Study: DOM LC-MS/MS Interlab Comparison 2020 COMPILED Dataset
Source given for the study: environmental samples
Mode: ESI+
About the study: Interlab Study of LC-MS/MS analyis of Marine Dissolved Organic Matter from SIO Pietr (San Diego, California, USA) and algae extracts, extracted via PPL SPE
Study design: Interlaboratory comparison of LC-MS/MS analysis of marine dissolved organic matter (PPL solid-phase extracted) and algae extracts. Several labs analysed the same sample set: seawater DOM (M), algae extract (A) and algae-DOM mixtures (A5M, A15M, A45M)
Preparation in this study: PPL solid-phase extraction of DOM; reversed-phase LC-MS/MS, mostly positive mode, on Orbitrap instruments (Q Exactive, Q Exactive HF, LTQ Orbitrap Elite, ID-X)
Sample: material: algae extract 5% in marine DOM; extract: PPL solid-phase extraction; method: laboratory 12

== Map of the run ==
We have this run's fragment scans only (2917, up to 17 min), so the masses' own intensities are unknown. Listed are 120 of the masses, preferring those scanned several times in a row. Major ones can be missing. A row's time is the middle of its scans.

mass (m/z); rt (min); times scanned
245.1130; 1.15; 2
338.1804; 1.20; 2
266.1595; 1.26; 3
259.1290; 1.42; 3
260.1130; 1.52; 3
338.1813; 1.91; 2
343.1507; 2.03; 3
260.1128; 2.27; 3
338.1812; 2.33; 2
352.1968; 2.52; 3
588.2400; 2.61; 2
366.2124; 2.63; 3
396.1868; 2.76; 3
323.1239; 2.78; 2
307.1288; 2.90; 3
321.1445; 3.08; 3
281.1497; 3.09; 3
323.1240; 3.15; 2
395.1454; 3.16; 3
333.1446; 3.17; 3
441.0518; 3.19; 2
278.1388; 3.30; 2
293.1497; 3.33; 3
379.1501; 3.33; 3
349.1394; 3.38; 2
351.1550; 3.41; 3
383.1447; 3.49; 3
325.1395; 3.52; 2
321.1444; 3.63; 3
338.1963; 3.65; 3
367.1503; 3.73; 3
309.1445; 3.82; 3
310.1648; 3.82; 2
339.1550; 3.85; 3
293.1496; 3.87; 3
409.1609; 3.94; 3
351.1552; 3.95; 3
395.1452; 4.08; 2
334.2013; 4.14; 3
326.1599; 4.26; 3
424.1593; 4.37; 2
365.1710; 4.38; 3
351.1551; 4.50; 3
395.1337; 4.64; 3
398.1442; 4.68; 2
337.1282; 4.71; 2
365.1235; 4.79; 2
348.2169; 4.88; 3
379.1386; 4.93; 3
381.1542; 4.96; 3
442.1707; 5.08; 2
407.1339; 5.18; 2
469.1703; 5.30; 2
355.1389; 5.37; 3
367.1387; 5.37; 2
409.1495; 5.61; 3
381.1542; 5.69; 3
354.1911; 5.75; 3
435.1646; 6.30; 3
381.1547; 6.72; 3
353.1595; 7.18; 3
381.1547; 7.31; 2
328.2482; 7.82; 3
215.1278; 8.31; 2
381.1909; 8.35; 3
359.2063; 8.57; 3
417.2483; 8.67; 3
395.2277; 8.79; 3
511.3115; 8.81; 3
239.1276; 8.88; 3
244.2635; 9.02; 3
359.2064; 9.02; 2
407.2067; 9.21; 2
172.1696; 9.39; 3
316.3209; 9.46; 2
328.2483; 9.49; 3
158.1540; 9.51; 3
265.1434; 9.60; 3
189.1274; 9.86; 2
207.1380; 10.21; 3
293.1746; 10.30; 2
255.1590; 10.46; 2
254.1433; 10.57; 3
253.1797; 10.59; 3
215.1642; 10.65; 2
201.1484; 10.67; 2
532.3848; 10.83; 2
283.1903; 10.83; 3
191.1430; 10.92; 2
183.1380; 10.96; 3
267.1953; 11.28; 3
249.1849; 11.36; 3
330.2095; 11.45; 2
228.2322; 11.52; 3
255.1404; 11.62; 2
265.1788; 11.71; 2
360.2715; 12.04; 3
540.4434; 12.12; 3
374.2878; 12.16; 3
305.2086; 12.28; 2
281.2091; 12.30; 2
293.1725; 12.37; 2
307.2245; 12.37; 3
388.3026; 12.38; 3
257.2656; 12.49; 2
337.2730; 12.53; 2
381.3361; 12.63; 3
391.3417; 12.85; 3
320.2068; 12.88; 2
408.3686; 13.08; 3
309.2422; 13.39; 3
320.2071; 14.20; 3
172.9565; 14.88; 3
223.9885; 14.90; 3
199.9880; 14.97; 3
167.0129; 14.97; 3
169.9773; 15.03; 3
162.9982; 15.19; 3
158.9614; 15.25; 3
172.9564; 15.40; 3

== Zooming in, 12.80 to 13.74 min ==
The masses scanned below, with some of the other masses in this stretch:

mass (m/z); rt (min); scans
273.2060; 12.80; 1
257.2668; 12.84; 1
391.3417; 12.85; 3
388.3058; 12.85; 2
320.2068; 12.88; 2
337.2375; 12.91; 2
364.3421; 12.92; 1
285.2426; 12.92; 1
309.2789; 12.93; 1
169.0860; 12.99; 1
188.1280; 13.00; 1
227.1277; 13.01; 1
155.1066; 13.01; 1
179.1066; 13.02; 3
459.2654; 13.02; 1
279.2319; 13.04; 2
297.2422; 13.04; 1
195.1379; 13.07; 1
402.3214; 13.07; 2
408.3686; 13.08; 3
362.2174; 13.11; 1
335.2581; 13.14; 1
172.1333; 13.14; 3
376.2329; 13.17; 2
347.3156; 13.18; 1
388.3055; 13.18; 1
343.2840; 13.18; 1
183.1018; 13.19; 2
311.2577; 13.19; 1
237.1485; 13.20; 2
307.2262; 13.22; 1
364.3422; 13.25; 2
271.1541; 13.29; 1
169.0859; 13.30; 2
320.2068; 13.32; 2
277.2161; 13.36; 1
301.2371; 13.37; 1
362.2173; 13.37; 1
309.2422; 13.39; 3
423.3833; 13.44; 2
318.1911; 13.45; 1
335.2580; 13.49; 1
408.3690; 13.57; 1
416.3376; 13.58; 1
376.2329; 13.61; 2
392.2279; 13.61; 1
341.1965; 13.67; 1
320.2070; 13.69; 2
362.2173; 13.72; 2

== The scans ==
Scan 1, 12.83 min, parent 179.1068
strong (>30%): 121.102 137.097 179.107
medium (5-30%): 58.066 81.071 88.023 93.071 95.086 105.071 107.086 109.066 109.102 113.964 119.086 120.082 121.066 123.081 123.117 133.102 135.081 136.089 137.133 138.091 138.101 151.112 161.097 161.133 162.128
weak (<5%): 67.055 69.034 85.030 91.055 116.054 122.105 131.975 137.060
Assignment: Precursor ion composition C11H15O2+; no structure assigned.
Fragment ions:
- 179.107 C11H15O2+ (precursor)
- 161.097 C11H13O+ (loss of H2O)
- 151.112 C10H15O+ (loss of CO)
- 137.097 C9H13O+ (loss of C2H2O)
- 136.089 C9H12O+•
- 123.117 C9H15+ (loss of C2O2)
- 121.066 C8H9O+ (loss of C3H6O)
- 119.086 C9H11+ (loss of C2H4O2)
- 109.102 C8H13+ (loss of C3H2O2)
- 109.066 C7H9O+ (loss of C4H6O)
- 107.086 C8H11+ (loss of C3H4O2)
- 105.071 C8H9+ (loss of C3H6O2)
- 95.086 C7H11+ (loss of C4H4O2)
- 93.071 C7H9+ (loss of C4H6O2)
- 91.055 C7H7+ (loss of C4H8O2)
- 81.071 C6H9+ (loss of C5H6O2)
- 67.055 C5H7+

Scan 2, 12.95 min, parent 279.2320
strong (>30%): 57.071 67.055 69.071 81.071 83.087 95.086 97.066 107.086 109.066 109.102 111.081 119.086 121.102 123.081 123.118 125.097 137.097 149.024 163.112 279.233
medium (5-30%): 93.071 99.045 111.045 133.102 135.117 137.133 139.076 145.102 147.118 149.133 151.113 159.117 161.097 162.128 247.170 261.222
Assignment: Composition C18H31O2+; not identified further.
Structure candidates for C18H30O2 [M+H]+, most likely first:
- 3,7,10,11-tetramethyldodeca-2,6,10-trienyl acetate, CC(=O)OCC=C(C)CCC=C(C)CCC(C)=C(C)C 0.04
- propan-2-yl 3,7,11-trimethyldodeca-2,4,10-trienoate, CC(C)=CCCC(C)CC=CC(C)=CC(=O)OC(C)C 0.04
- propyl 3,7,11-trimethyldodeca-2,4,10-trienoate, CCCOC(=O)C=C(C)C=CCC(C)CCC=C(C)C 0.04
- none of these 0.88
Fragment ions:
- 279.233 C18H31O2+ (precursor)
- 163.112 C11H15O+
- 151.113 C10H15O+
- 149.133 C11H17+
- 147.118 C11H15+
- 139.076 C8H11O2+
- 137.133 C10H17+
- 137.097 C9H13O+
- 135.117 C10H15+
- 125.097 C8H13O+
- 123.118 C9H15+
- 119.086 C9H11+
- 111.081 C7H11O+
- 111.045 C6H7O2+
- 109.102 C8H13+
- 109.066 C7H9O+
- 107.086 C8H11+
- 99.045 C5H7O2+
- 97.066 C6H9O+
- 95.086 C7H11+
- 93.071 C7H9+
- 83.087 C6H11+
- 81.071 C6H9+
- 69.071 C5H9+
- 67.055 C5H7+
- 57.071 C4H9+

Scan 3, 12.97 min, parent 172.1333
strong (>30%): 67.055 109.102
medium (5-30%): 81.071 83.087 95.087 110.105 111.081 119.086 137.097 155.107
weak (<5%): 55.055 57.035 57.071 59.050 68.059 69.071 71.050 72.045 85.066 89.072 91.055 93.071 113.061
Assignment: Composition C9H18NO2+; not identified further.
Fragment ions:
- 155.107 C9H15O2+ (loss of NH3)
- 137.097 C9H13O+ (loss of H2O + NH3)
- 119.086 C9H11+ (loss of 2 H2O + NH3)
- 111.081 C7H11O+ (loss of C2H7NO)
- 109.102 C8H13+ (loss of CH5NO2)
- 95.087 C7H11+ (loss of C2H7NO2)
- 83.087 C6H11+ (loss of C3H7NO2)
- 81.071 C6H9+ (loss of C3H9NO2)
- 67.055 C5H7+
- 59.050 C3H7O+
- 55.055 C4H7+

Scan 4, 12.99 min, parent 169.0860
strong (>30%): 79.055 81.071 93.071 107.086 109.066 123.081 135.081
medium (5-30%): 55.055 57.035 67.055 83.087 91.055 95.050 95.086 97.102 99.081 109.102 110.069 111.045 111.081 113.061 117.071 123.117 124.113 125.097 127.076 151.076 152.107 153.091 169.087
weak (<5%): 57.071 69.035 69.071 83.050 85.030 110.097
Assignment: Composition C9H13O3+; not identified further.
Fragment ions:
- 169.087 C9H13O3+ (precursor)
- 151.076 C9H11O2+ (loss of H2O)
- 127.076 C7H11O2+ (loss of C2H2O)
- 125.097 C8H13O+ (loss of CO2)
- 113.061 C6H9O2+ (loss of C3H4O)
- 111.081 C7H11O+ (loss of C2H2O2)
- 111.045 C6H7O2+ (loss of C3H6O)
- 109.066 C7H9O+ (loss of C2H4O2)
- 107.086 C8H11+ (loss of CH2O3)
- 99.081 C6H11O+ (loss of C3H2O2)
- 97.102 C7H13+ (loss of C2O3)
- 95.086 C7H11+ (loss of C2H2O3)
- 95.050 C6H7O+ (loss of C3H6O2)
- 93.071 C7H9+ (loss of C2H4O3)
- 91.055 C7H7+ (loss of C2H6O3)
- 85.030 C4H5O2+ (loss of C5H8O)
- 83.087 C6H11+ (loss of C3H2O3)
- 83.050 C5H7O+ (loss of C4H6O2)
- 81.071 C6H9+ (loss of C3H4O3)
- 79.055 C6H7+ (loss of C3H6O3)
- 69.071 C5H9+
- 69.035 C4H5O+
- 67.055 C5H7+
- 57.071 C4H9+
- 57.035 C3H5O+
- 55.055 C4H7+

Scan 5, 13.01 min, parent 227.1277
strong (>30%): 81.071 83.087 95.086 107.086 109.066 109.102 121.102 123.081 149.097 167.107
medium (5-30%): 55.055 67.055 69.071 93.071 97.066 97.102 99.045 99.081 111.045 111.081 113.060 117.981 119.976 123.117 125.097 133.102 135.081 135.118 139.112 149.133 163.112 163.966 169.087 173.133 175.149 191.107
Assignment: Ion C12H19O4+, likely [M+H]+ of C12H18O4; structure open.
Fragment ions:
- 191.107 C12H15O2+ (loss of 2 H2O)
- 169.087 C9H13O3+ (loss of C3H6O)
- 167.107 C10H15O2+ (loss of C2H4O2)
- 163.112 C11H15O+ (loss of CH2O2 + H2O)
- 149.133 C11H17+ (loss of CH2O4)
- 149.097 C10H13O+ (loss of C2H6O3)
- 139.112 C9H15O+ (loss of C3H4O3)
- 135.118 C10H15+ (loss of C2H4O4)
- 125.097 C8H13O+
- 123.117 C9H15+
- 113.060 C6H9O2+
- 111.081 C7H11O+
- 111.045 C6H7O2+
- 109.102 C8H13+
- 109.066 C7H9O+
- 107.086 C8H11+
- 99.081 C6H11O+
- 99.045 C5H7O2+
- 97.102 C7H13+
- 97.066 C6H9O+
- 95.086 C7H11+
- 93.071 C7H9+
- 83.087 C6H11+
- 81.071 C6H9+
- 69.071 C5H9+
- 67.055 C5H7+
- 55.055 C4H7+

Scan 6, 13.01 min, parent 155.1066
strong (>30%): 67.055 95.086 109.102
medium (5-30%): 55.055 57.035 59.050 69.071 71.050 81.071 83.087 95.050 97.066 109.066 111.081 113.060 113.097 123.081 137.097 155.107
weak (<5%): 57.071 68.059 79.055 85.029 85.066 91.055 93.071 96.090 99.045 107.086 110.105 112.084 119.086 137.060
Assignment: Ion C9H15O2+, likely [M+H]+ of C9H14O2; structure open.
Structure candidates for C9H14O2 [M+H]+, most likely first:
- 5-pent-1-enyloxolan-2-one, CCCC=CC1CCC(=O)O1 0.11
- none of these 0.89
Fragment ions:
- 155.107 C9H15O2+ (precursor)
- 137.097 C9H13O+ (loss of H2O)
- 113.097 C7H13O+ (loss of C2H2O)
- 113.060 C6H9O2+ (loss of C3H6)
- 111.081 C7H11O+ (loss of C2H4O)
- 109.102 C8H13+ (loss of CH2O2)
- 109.066 C7H9O+ (loss of C2H6O)
- 107.086 C8H11+ (loss of CH4O2)
- 97.066 C6H9O+ (loss of C3H6O)
- 95.086 C7H11+ (loss of C2H4O2)
- 95.050 C6H7O+ (loss of C3H8O)
- 93.071 C7H9+ (loss of C2H6O2)
- 91.055 C7H7+
- 85.066 C5H9O+ (loss of C4H6O)
- 83.087 C6H11+ (loss of C3H4O2)
- 81.071 C6H9+ (loss of C3H6O2)
- 71.050 C4H7O+ (loss of C5H8O)
- 69.071 C5H9+ (loss of C4H6O2)
- 67.055 C5H7+ (loss of C4H8O2)
- 59.050 C3H7O+ (loss of C6H8O)
- 57.035 C3H5O+ (loss of C6H10O)
- 55.055 C4H7+

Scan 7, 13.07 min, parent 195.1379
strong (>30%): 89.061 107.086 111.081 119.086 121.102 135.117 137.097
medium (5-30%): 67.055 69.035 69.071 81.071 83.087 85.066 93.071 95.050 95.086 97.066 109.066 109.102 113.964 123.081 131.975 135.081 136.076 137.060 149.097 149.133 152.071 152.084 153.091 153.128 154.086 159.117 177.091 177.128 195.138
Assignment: Composition C12H19O2+; not identified further.
Fragment ions:
- 195.138 C12H19O2+ (precursor)
- 177.128 C12H17O+ (loss of H2O)
- 159.117 C12H15+ (loss of 2 H2O)
- 153.128 C10H17O+ (loss of C2H2O)
- 153.091 C9H13O2+ (loss of C3H6)
- 149.133 C11H17+ (loss of CH2O2)
- 149.097 C10H13O+ (loss of C2H6O)
- 137.097 C9H13O+ (loss of C3H6O)
- 137.060 C8H9O2+ (loss of C4H10)
- 135.117 C10H15+ (loss of C2H4O2)
- 119.086 C9H11+ (loss of C3H8O2)
- 111.081 C7H11O+ (loss of C5H8O)
- 109.102 C8H13+ (loss of C4H6O2)
- 109.066 C7H9O+ (loss of C5H10O)
- 107.086 C8H11+ (loss of C4H8O2)
- 97.066 C6H9O+ (loss of C6H10O)
- 95.086 C7H11+
- 95.050 C6H7O+
- 93.071 C7H9+
- 85.066 C5H9O+
- 83.087 C6H11+
- 81.071 C6H9+
- 69.071 C5H9+
- 69.035 C4H5O+
- 67.055 C5H7+

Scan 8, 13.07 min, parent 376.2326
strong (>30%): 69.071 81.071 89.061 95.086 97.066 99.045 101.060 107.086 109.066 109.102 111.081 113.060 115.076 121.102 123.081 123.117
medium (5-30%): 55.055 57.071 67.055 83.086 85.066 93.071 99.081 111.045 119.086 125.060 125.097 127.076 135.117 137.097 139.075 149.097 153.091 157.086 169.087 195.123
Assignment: Ion C18H34NO7+, likely [M+NH4]+ of C18H30O7; structure open.
Fragment ions:
- 169.087 C9H13O3+
- 157.086 C8H13O3+
- 153.091 C9H13O2+
- 149.097 C10H13O+
- 139.075 C8H11O2+
- 137.097 C9H13O+
- 135.117 C10H15+
- 127.076 C7H11O2+
- 125.097 C8H13O+
- 125.060 C7H9O2+
- 123.117 C9H15+
- 119.086 C9H11+
- 115.076 C6H11O2+
- 113.060 C6H9O2+
- 111.081 C7H11O+
- 111.045 C6H7O2+
- 109.102 C8H13+
- 109.066 C7H9O+
- 107.086 C8H11+
- 101.060 C5H9O2+
- 99.081 C6H11O+
- 99.045 C5H7O2+
- 97.066 C6H9O+
- 95.086 C7H11+
- 93.071 C7H9+
- 89.061 C4H9O2+
- 85.066 C5H9O+
- 83.086 C6H11+
- 81.071 C6H9+
- 69.071 C5H9+
- 67.055 C5H7+
- 57.071 C4H9+
- 55.055 C4H7+

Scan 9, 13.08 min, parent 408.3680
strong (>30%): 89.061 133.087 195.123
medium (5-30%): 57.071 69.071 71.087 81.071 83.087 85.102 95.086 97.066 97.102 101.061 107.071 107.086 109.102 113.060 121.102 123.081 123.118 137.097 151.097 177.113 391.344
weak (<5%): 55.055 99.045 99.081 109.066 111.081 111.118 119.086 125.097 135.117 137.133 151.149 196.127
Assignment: Ion C22H50NO5+, likely [M+NH4]+ of C22H46O5; structure open.
Structure candidates for C22H46O5 [M+NH4]+, most likely first:
- 2-[2-[2-(2-tetradecoxyethoxy)ethoxy]ethoxy]ethanol, CCCCCCCCCCCCCCOCCOCCOCCOCCO 0.44
- none of these 0.56
Fragment ions:
- 391.344 C22H47O5+ (loss of NH3)
- 195.123 C8H19O5+
- 151.149 C11H19+
- 151.097 C6H15O4+
- 137.133 C10H17+
- 137.097 C9H13O+
- 135.117 C10H15+
- 123.118 C9H15+
- 113.060 C6H9O2+
- 111.118 C8H15+
- 111.081 C7H11O+
- 109.102 C8H13+
- 107.086 C8H11+
- 107.071 C4H11O3+
- 101.061 C5H9O2+
- 99.045 C5H7O2+
- 97.102 C7H13+
- 97.066 C6H9O+
- 95.086 C7H11+
- 85.102 C6H13+
- 83.087 C6H11+
- 81.071 C6H9+
- 71.087 C5H11+
- 69.071 C5H9+
- 57.071 C4H9+
- 55.055 C4H7+

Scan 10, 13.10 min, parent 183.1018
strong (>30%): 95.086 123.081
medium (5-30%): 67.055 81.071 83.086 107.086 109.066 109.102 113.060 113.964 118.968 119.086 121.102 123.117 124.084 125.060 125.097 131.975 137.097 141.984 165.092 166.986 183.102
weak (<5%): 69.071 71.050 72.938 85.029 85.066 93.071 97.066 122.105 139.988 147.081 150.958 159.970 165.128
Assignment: Ion C10H15O3+, likely [M+H]+ of C10H14O3; structure open.
Fragment ions:
- 183.102 C10H15O3+ (precursor)
- 165.092 C10H13O2+ (loss of H2O)
- 137.097 C9H13O+ (loss of CH2O2)
- 125.097 C8H13O+ (loss of C2H2O2)
- 125.060 C7H9O2+ (loss of C3H6O)
- 119.086 C9H11+ (loss of CH2O2 + H2O)
- 113.060 C6H9O2+ (loss of C4H6O)
- 109.102 C8H13+ (loss of C2H2O3)
- 109.066 C7H9O+ (loss of C3H6O2)
- 107.086 C8H11+ (loss of C2H4O3)
- 97.066 C6H9O+ (loss of C4H6O2)
- 95.086 C7H11+ (loss of C3H4O3)
- 83.086 C6H11+
- 81.071 C6H9+
- 71.050 C4H7O+
- 69.071 C5H9+
- 67.055 C5H7+

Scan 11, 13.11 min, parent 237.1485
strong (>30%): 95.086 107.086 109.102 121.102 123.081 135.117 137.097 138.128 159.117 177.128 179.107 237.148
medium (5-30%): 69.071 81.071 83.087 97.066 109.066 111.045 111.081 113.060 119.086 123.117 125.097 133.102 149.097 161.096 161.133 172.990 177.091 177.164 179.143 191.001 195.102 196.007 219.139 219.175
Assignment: Ion C14H21O3+, likely [M+H]+ of C14H20O3; structure open.
Fragment ions:
- 237.148 C14H21O3+ (precursor)
- 219.139 C14H19O2+ (loss of H2O)
- 195.102 C11H15O3+ (loss of C3H6)
- 179.107 C11H15O2+ (loss of C3H6O)
- 177.128 C12H17O+ (loss of C2H4O2)
- 161.133 C12H17+ (loss of C2H4O3)
- 161.096 C11H13O+ (loss of C3H8O2)
- 159.117 C12H15+ (loss of C2H6O3)
- 149.097 C10H13O+ (loss of C4H8O2)
- 137.097 C9H13O+
- 135.117 C10H15+
- 125.097 C8H13O+
- 123.117 C9H15+
- 119.086 C9H11+
- 113.060 C6H9O2+
- 111.081 C7H11O+
- 111.045 C6H7O2+
- 109.102 C8H13+
- 109.066 C7H9O+
- 107.086 C8H11+
- 97.066 C6H9O+
- 95.086 C7H11+
- 83.087 C6H11+
- 81.071 C6H9+
- 69.071 C5H9+

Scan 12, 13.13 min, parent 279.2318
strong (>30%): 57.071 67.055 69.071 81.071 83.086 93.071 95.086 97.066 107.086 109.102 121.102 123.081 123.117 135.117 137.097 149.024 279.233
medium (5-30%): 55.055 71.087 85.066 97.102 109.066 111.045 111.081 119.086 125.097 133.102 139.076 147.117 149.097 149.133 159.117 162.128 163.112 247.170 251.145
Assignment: Composition C18H31O2+; not identified further.
Fragment ions:
- 279.233 C18H31O2+ (precursor)
- 163.112 C11H15O+
- 149.133 C11H17+
- 149.097 C10H13O+
- 147.117 C11H15+
- 139.076 C8H11O2+
- 137.097 C9H13O+
- 135.117 C10H15+
- 125.097 C8H13O+
- 123.117 C9H15+
- 119.086 C9H11+
- 111.081 C7H11O+
- 111.045 C6H7O2+
- 109.102 C8H13+
- 109.066 C7H9O+
- 107.086 C8H11+
- 97.102 C7H13+
- 97.066 C6H9O+
- 95.086 C7H11+
- 93.071 C7H9+
- 85.066 C5H9O+
- 83.086 C6H11+
- 81.071 C6H9+
- 71.087 C5H11+
- 69.071 C5H9+
- 67.055 C5H7+
- 57.071 C4H9+
- 55.055 C4H7+

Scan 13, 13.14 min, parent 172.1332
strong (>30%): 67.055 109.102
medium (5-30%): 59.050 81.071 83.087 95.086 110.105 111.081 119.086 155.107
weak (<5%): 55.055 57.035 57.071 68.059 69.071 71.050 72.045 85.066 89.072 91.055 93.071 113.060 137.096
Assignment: Composition C9H18NO2+; not identified further.
Fragment ions:
- 155.107 C9H15O2+ (loss of NH3)
- 137.096 C9H13O+ (loss of H2O + NH3)
- 119.086 C9H11+ (loss of 2 H2O + NH3)
- 111.081 C7H11O+ (loss of C2H7NO)
- 109.102 C8H13+ (loss of CH5NO2)
- 95.086 C7H11+ (loss of C2H7NO2)
- 83.087 C6H11+ (loss of C3H7NO2)
- 81.071 C6H9+ (loss of C3H9NO2)
- 67.055 C5H7+
- 59.050 C3H7O+
- 57.071 C4H9+
- 55.055 C4H7+

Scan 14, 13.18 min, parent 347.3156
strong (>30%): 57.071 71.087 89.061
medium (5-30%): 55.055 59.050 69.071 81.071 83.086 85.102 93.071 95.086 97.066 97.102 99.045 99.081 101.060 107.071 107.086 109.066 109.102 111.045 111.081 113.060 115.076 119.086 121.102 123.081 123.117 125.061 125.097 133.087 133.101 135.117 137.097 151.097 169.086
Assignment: Ion C20H43O4+, likely [M+H]+ of C20H42O4; structure open.
Structure candidates for C20H42O4 [M+H]+, most likely first:
- 2-[2-(2-tetradecoxyethoxy)ethoxy]ethanol, CCCCCCCCCCCCCCOCCOCCOCCO 0.52
- none of these 0.48
Fragment ions:
- 151.097 C6H15O4+
- 137.097 C9H13O+
- 135.117 C10H15+
- 125.097 C8H13O+
- 123.117 C9H15+
- 119.086 C9H11+
- 115.076 C6H11O2+
- 113.060 C6H9O2+
- 111.081 C7H11O+
- 109.102 C8H13+
- 109.066 C7H9O+
- 107.086 C8H11+
- 107.071 C4H11O3+
- 101.060 C5H9O2+
- 99.081 C6H11O+
- 99.045 C5H7O2+
- 97.102 C7H13+
- 97.066 C6H9O+
- 95.086 C7H11+
- 93.071 C7H9+
- 85.102 C6H13+
- 83.086 C6H11+
- 81.071 C6H9+
- 71.087 C5H11+
- 69.071 C5H9+
- 59.050 C3H7O+
- 57.071 C4H9+
- 55.055 C4H7+

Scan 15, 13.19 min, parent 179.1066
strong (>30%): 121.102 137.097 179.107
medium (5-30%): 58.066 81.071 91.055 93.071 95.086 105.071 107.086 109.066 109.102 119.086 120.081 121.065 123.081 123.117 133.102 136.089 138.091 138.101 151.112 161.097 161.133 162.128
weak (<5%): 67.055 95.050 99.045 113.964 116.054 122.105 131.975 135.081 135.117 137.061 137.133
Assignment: Formula only (level 4): ion C11H15O2+; adduct uncertain.
Fragment ions:
- 179.107 C11H15O2+ (precursor)
- 161.097 C11H13O+ (loss of H2O)
- 151.112 C10H15O+ (loss of CO)
- 137.097 C9H13O+ (loss of C2H2O)
- 136.089 C9H12O+•
- 123.117 C9H15+ (loss of C2O2)
- 121.065 C8H9O+ (loss of C3H6O)
- 119.086 C9H11+ (loss of C2H4O2)
- 109.102 C8H13+ (loss of C3H2O2)
- 109.066 C7H9O+ (loss of C4H6O)
- 107.086 C8H11+ (loss of C3H4O2)
- 105.071 C8H9+ (loss of C3H6O2)
- 95.086 C7H11+ (loss of C4H4O2)
- 93.071 C7H9+ (loss of C4H6O2)
- 91.055 C7H7+ (loss of C4H8O2)
- 81.071 C6H9+ (loss of C5H6O2)

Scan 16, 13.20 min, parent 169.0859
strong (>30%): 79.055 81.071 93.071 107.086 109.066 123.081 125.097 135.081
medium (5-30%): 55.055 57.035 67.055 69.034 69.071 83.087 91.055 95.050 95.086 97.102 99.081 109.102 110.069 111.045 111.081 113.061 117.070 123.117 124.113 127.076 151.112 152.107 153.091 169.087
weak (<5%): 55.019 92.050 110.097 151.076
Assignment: Composition C9H13O3+; not identified further.
Fragment ions:
- 169.087 C9H13O3+ (precursor)
- 151.076 C9H11O2+ (loss of H2O)
- 127.076 C7H11O2+ (loss of C2H2O)
- 125.097 C8H13O+ (loss of CO2)
- 113.061 C6H9O2+ (loss of C3H4O)
- 111.081 C7H11O+ (loss of C2H2O2)
- 111.045 C6H7O2+ (loss of C3H6O)
- 109.066 C7H9O+ (loss of C2H4O2)
- 107.086 C8H11+ (loss of CH2O3)
- 99.081 C6H11O+ (loss of C3H2O2)
- 97.102 C7H13+ (loss of C2O3)
- 95.086 C7H11+ (loss of C2H2O3)
- 95.050 C6H7O+ (loss of C3H6O2)
- 93.071 C7H9+ (loss of C2H4O3)
- 91.055 C7H7+ (loss of C2H6O3)
- 83.087 C6H11+ (loss of C3H2O3)
- 81.071 C6H9+ (loss of C3H4O3)
- 79.055 C6H7+ (loss of C3H6O3)
- 69.071 C5H9+
- 69.034 C4H5O+
- 67.055 C5H7+
- 57.035 C3H5O+
- 55.055 C4H7+
- 55.019 C3H3O+

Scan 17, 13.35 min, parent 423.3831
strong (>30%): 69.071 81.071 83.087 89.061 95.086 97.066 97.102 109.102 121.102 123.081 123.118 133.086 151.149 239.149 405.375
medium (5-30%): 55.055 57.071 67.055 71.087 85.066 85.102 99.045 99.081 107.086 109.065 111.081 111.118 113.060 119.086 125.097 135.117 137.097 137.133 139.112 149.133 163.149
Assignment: Ion C27H51O3+, likely [M+H]+ of C27H50O3; structure open.
Fragment ions:
- 405.375 C27H49O2+ (loss of H2O)
- 163.149 C12H19+
- 151.149 C11H19+
- 149.133 C11H17+
- 139.112 C9H15O+
- 137.133 C10H17+
- 137.097 C9H13O+
- 135.117 C10H15+
- 125.097 C8H13O+
- 123.118 C9H15+
- 119.086 C9H11+
- 113.060 C6H9O2+
- 111.118 C8H15+
- 111.081 C7H11O+
- 109.102 C8H13+
- 109.065 C7H9O+
- 107.086 C8H11+
- 99.081 C6H11O+
- 99.045 C5H7O2+
- 97.102 C7H13+
- 97.066 C6H9O+
- 95.086 C7H11+
- 85.102 C6H13+
- 85.066 C5H9O+
- 83.087 C6H11+
- 81.071 C6H9+
- 71.087 C5H11+
- 69.071 C5H9+
- 67.055 C5H7+
- 57.071 C4H9+
- 55.055 C4H7+

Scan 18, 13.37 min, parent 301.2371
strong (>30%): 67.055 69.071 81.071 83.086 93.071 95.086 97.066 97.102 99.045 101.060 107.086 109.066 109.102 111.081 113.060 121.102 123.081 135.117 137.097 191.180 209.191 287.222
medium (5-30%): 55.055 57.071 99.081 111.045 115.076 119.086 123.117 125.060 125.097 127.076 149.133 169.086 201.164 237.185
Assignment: Ion C17H33O4+, likely [M+H]+ of C17H32O4; structure open.
Structure candidates for C17H32O4 [M+H]+, most likely first:
- Dimethyl Pentadecanedioate, COC(=O)CCCCCCCCCCCCCC(=O)OC 0.15
- none of these 0.85
Fragment ions:
- 209.191 C14H25O+ (loss of C3H8O3)
- 191.180 C14H23+
- 149.133 C11H17+
- 137.097 C9H13O+
- 135.117 C10H15+
- 127.076 C7H11O2+
- 125.097 C8H13O+
- 125.060 C7H9O2+
- 123.117 C9H15+
- 119.086 C9H11+
- 115.076 C6H11O2+
- 113.060 C6H9O2+
- 111.081 C7H11O+
- 111.045 C6H7O2+
- 109.102 C8H13+
- 109.066 C7H9O+
- 107.086 C8H11+
- 101.060 C5H9O2+
- 99.081 C6H11O+
- 99.045 C5H7O2+
- 97.102 C7H13+
- 97.066 C6H9O+
- 95.086 C7H11+
- 93.071 C7H9+
- 83.086 C6H11+
- 81.071 C6H9+
- 69.071 C5H9+
- 67.055 C5H7+
- 57.071 C4H9+
- 55.055 C4H7+

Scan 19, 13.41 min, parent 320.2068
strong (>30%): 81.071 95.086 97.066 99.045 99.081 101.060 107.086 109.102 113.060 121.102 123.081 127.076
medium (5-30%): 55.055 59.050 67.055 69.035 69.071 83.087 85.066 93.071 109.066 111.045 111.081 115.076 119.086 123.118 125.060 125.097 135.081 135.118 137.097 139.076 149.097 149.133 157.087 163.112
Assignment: Ion C15H30NO6+, likely [M+NH4]+ of C15H26O6; structure open.
Structure candidates for C15H26O6 [M+NH4]+, most likely first:
- CC1(C)OCC(C2OC(C)(C)OC2C2COC(C)(C)O2)O1 0.21
- none of these 0.79
Fragment ions:
- 163.112 C11H15O+
- 157.087 C8H13O3+
- 149.133 C11H17+
- 149.097 C10H13O+
- 139.076 C8H11O2+
- 137.097 C9H13O+
- 135.118 C10H15+
- 127.076 C7H11O2+
- 125.097 C8H13O+
- 125.060 C7H9O2+
- 123.118 C9H15+
- 119.086 C9H11+
- 115.076 C6H11O2+
- 113.060 C6H9O2+
- 111.081 C7H11O+
- 111.045 C6H7O2+
- 109.102 C8H13+
- 109.066 C7H9O+
- 107.086 C8H11+
- 101.060 C5H9O2+
- 99.081 C6H11O+
- 99.045 C5H7O2+
- 97.066 C6H9O+
- 95.086 C7H11+
- 93.071 C7H9+
- 85.066 C5H9O+
- 83.087 C6H11+
- 81.071 C6H9+
- 69.071 C5H9+
- 69.035 C4H5O+
- 67.055 C5H7+
- 59.050 C3H7O+
- 55.055 C4H7+

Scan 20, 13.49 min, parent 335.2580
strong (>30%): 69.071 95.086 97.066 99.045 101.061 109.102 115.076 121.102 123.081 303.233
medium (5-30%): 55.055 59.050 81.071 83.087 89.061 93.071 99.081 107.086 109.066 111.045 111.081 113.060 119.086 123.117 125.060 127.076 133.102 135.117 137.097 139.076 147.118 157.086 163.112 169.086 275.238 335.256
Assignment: Composition C21H35O3+; not identified further.
Fragment ions:
- 275.238 C19H31O+ (loss of C2H4O2)
- 169.086 C9H13O3+
- 163.112 C11H15O+
- 157.086 C8H13O3+
- 147.118 C11H15+
- 139.076 C8H11O2+
- 137.097 C9H13O+
- 135.117 C10H15+
- 127.076 C7H11O2+
- 125.060 C7H9O2+
- 123.117 C9H15+
- 119.086 C9H11+
- 115.076 C6H11O2+
- 113.060 C6H9O2+
- 111.081 C7H11O+
- 111.045 C6H7O2+
- 109.102 C8H13+
- 109.066 C7H9O+
- 107.086 C8H11+
- 101.061 C5H9O2+
- 99.081 C6H11O+
- 99.045 C5H7O2+
- 97.066 C6H9O+
- 95.086 C7H11+
- 93.071 C7H9+
- 83.087 C6H11+
- 81.071 C6H9+
- 69.071 C5H9+
- 59.050 C3H7O+
- 55.055 C4H7+

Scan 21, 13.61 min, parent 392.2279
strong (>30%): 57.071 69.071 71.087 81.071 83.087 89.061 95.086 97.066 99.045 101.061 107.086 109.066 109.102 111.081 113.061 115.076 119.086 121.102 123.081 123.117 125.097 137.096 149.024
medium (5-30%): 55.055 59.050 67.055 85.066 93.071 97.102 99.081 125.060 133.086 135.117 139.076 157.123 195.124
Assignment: Ion C18H34NO8+, likely [M+NH4]+ of C18H30O8; structure open.
Fragment ions:
- 195.124 C8H19O5+
- 157.123 C9H17O2+
- 149.024 C8H5O3+
- 139.076 C8H11O2+
- 137.096 C9H13O+
- 135.117 C10H15+
- 125.097 C8H13O+
- 125.060 C7H9O2+
- 123.117 C9H15+
- 119.086 C9H11+
- 115.076 C6H11O2+
- 113.061 C6H9O2+
- 111.081 C7H11O+
- 109.102 C8H13+
- 109.066 C7H9O+
- 107.086 C8H11+
- 101.061 C5H9O2+
- 99.081 C6H11O+
- 99.045 C5H7O2+
- 97.102 C7H13+
- 97.066 C6H9O+
- 95.086 C7H11+
- 93.071 C7H9+
- 89.061 C4H9O2+
- 85.066 C5H9O+
- 83.087 C6H11+
- 81.071 C6H9+
- 71.087 C5H11+
- 69.071 C5H9+
- 67.055 C5H7+
- 59.050 C3H7O+
- 57.071 C4H9+
- 55.055 C4H7+

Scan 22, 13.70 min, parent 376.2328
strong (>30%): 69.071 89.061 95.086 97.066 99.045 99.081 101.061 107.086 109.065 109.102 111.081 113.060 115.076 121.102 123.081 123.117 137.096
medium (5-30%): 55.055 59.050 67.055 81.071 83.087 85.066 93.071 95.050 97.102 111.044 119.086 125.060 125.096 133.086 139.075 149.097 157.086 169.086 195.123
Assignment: Ion C18H34NO7+, likely [M+NH4]+ of C18H30O7; structure open.
Fragment ions:
- 169.086 C9H13O3+
- 157.086 C8H13O3+
- 149.097 C10H13O+
- 139.075 C8H11O2+
- 137.096 C9H13O+
- 125.096 C8H13O+
- 125.060 C7H9O2+
- 123.117 C9H15+
- 119.086 C9H11+
- 115.076 C6H11O2+
- 113.060 C6H9O2+
- 111.081 C7H11O+
- 111.044 C6H7O2+
- 109.102 C8H13+
- 109.065 C7H9O+
- 107.086 C8H11+
- 101.061 C5H9O2+
- 99.081 C6H11O+
- 99.045 C5H7O2+
- 97.102 C7H13+
- 97.066 C6H9O+
- 95.086 C7H11+
- 95.050 C6H7O+
- 93.071 C7H9+
- 89.061 C4H9O2+
- 85.066 C5H9O+
- 83.087 C6H11+
- 81.071 C6H9+
- 69.071 C5H9+
- 67.055 C5H7+
- 59.050 C3H7O+
- 55.055 C4H7+

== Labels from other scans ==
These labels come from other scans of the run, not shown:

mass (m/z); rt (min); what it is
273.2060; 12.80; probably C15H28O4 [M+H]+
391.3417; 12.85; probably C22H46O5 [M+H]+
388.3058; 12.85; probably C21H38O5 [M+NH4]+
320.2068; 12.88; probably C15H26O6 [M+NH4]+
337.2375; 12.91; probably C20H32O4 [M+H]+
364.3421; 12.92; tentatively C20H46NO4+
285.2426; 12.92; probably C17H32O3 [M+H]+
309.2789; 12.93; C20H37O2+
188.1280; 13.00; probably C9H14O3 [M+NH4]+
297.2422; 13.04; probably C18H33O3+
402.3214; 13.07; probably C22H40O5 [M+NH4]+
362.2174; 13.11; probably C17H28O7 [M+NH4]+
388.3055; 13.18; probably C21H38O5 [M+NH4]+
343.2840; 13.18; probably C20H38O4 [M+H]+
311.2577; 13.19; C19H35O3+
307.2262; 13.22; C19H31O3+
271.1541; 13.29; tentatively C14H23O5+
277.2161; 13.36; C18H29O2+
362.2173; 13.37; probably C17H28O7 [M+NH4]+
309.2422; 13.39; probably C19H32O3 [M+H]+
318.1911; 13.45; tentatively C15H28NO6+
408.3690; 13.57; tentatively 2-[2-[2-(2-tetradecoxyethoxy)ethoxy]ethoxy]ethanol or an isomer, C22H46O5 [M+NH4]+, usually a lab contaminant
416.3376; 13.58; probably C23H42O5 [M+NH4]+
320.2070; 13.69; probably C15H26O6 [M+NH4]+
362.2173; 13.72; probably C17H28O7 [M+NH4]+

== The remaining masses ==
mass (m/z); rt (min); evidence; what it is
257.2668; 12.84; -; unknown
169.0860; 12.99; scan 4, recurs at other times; C9H13O3+ (perhaps background, or a peak's tail)
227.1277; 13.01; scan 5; probably C12H18O4 [M+H]+
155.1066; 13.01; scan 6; probably C9H14O2 [M+H]+
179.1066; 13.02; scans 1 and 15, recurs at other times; C11H15O2+ (perhaps background, or a peak's tail)
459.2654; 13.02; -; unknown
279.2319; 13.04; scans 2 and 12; C18H31O2+
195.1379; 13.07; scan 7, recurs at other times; C12H19O2+ (perhaps background, or a peak's tail)
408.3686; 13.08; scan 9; probably C22H46O5 [M+NH4]+
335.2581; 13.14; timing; probably [M+H-2H2O]+ of the molecule that gives 388.3055 (C21H38O5)
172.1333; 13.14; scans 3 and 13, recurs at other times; C9H18NO2+ (perhaps background, or a peak's tail)
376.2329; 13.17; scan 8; probably C18H30O7 [M+NH4]+
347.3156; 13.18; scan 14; probably C20H42O4 [M+H]+
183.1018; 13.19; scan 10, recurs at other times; probably C10H14O3 [M+H]+ (perhaps background, or a peak's tail)
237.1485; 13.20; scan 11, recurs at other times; probably C14H20O3 [M+H]+ (perhaps background, or a peak's tail)
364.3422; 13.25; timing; probably [M+NH4]+ of the molecule that gives 347.3156 (C20H42O4)
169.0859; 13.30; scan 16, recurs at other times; C9H13O3+ (perhaps background, or a peak's tail)
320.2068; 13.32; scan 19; probably C15H26O6 [M+NH4]+
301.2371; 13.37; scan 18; probably C17H32O4 [M+H]+
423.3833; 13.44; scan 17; probably C27H50O3 [M+H]+
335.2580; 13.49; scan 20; C21H35O3+
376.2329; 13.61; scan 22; probably C18H30O7 [M+NH4]+
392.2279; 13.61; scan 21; probably C18H30O8 [M+NH4]+
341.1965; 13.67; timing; probably [M+H-H2O]+ of the molecule that gives 376.2329 (C18H30O7)

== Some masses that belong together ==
- At 13.18 min, 2 masses probably come from one molecule, C20H42O4: 347.3156 [M+H]+ and 364.3422 [M+NH4]+.
- At 13.18 min, 2 masses probably come from one molecule, C21H38O5: 388.3055 [M+NH4]+ and 335.2581 [M+H-2H2O]+.
- At 13.61 min, 2 masses probably come from one molecule, C18H30O7: 376.2329 [M+NH4]+ and 341.1965 [M+H-H2O]+.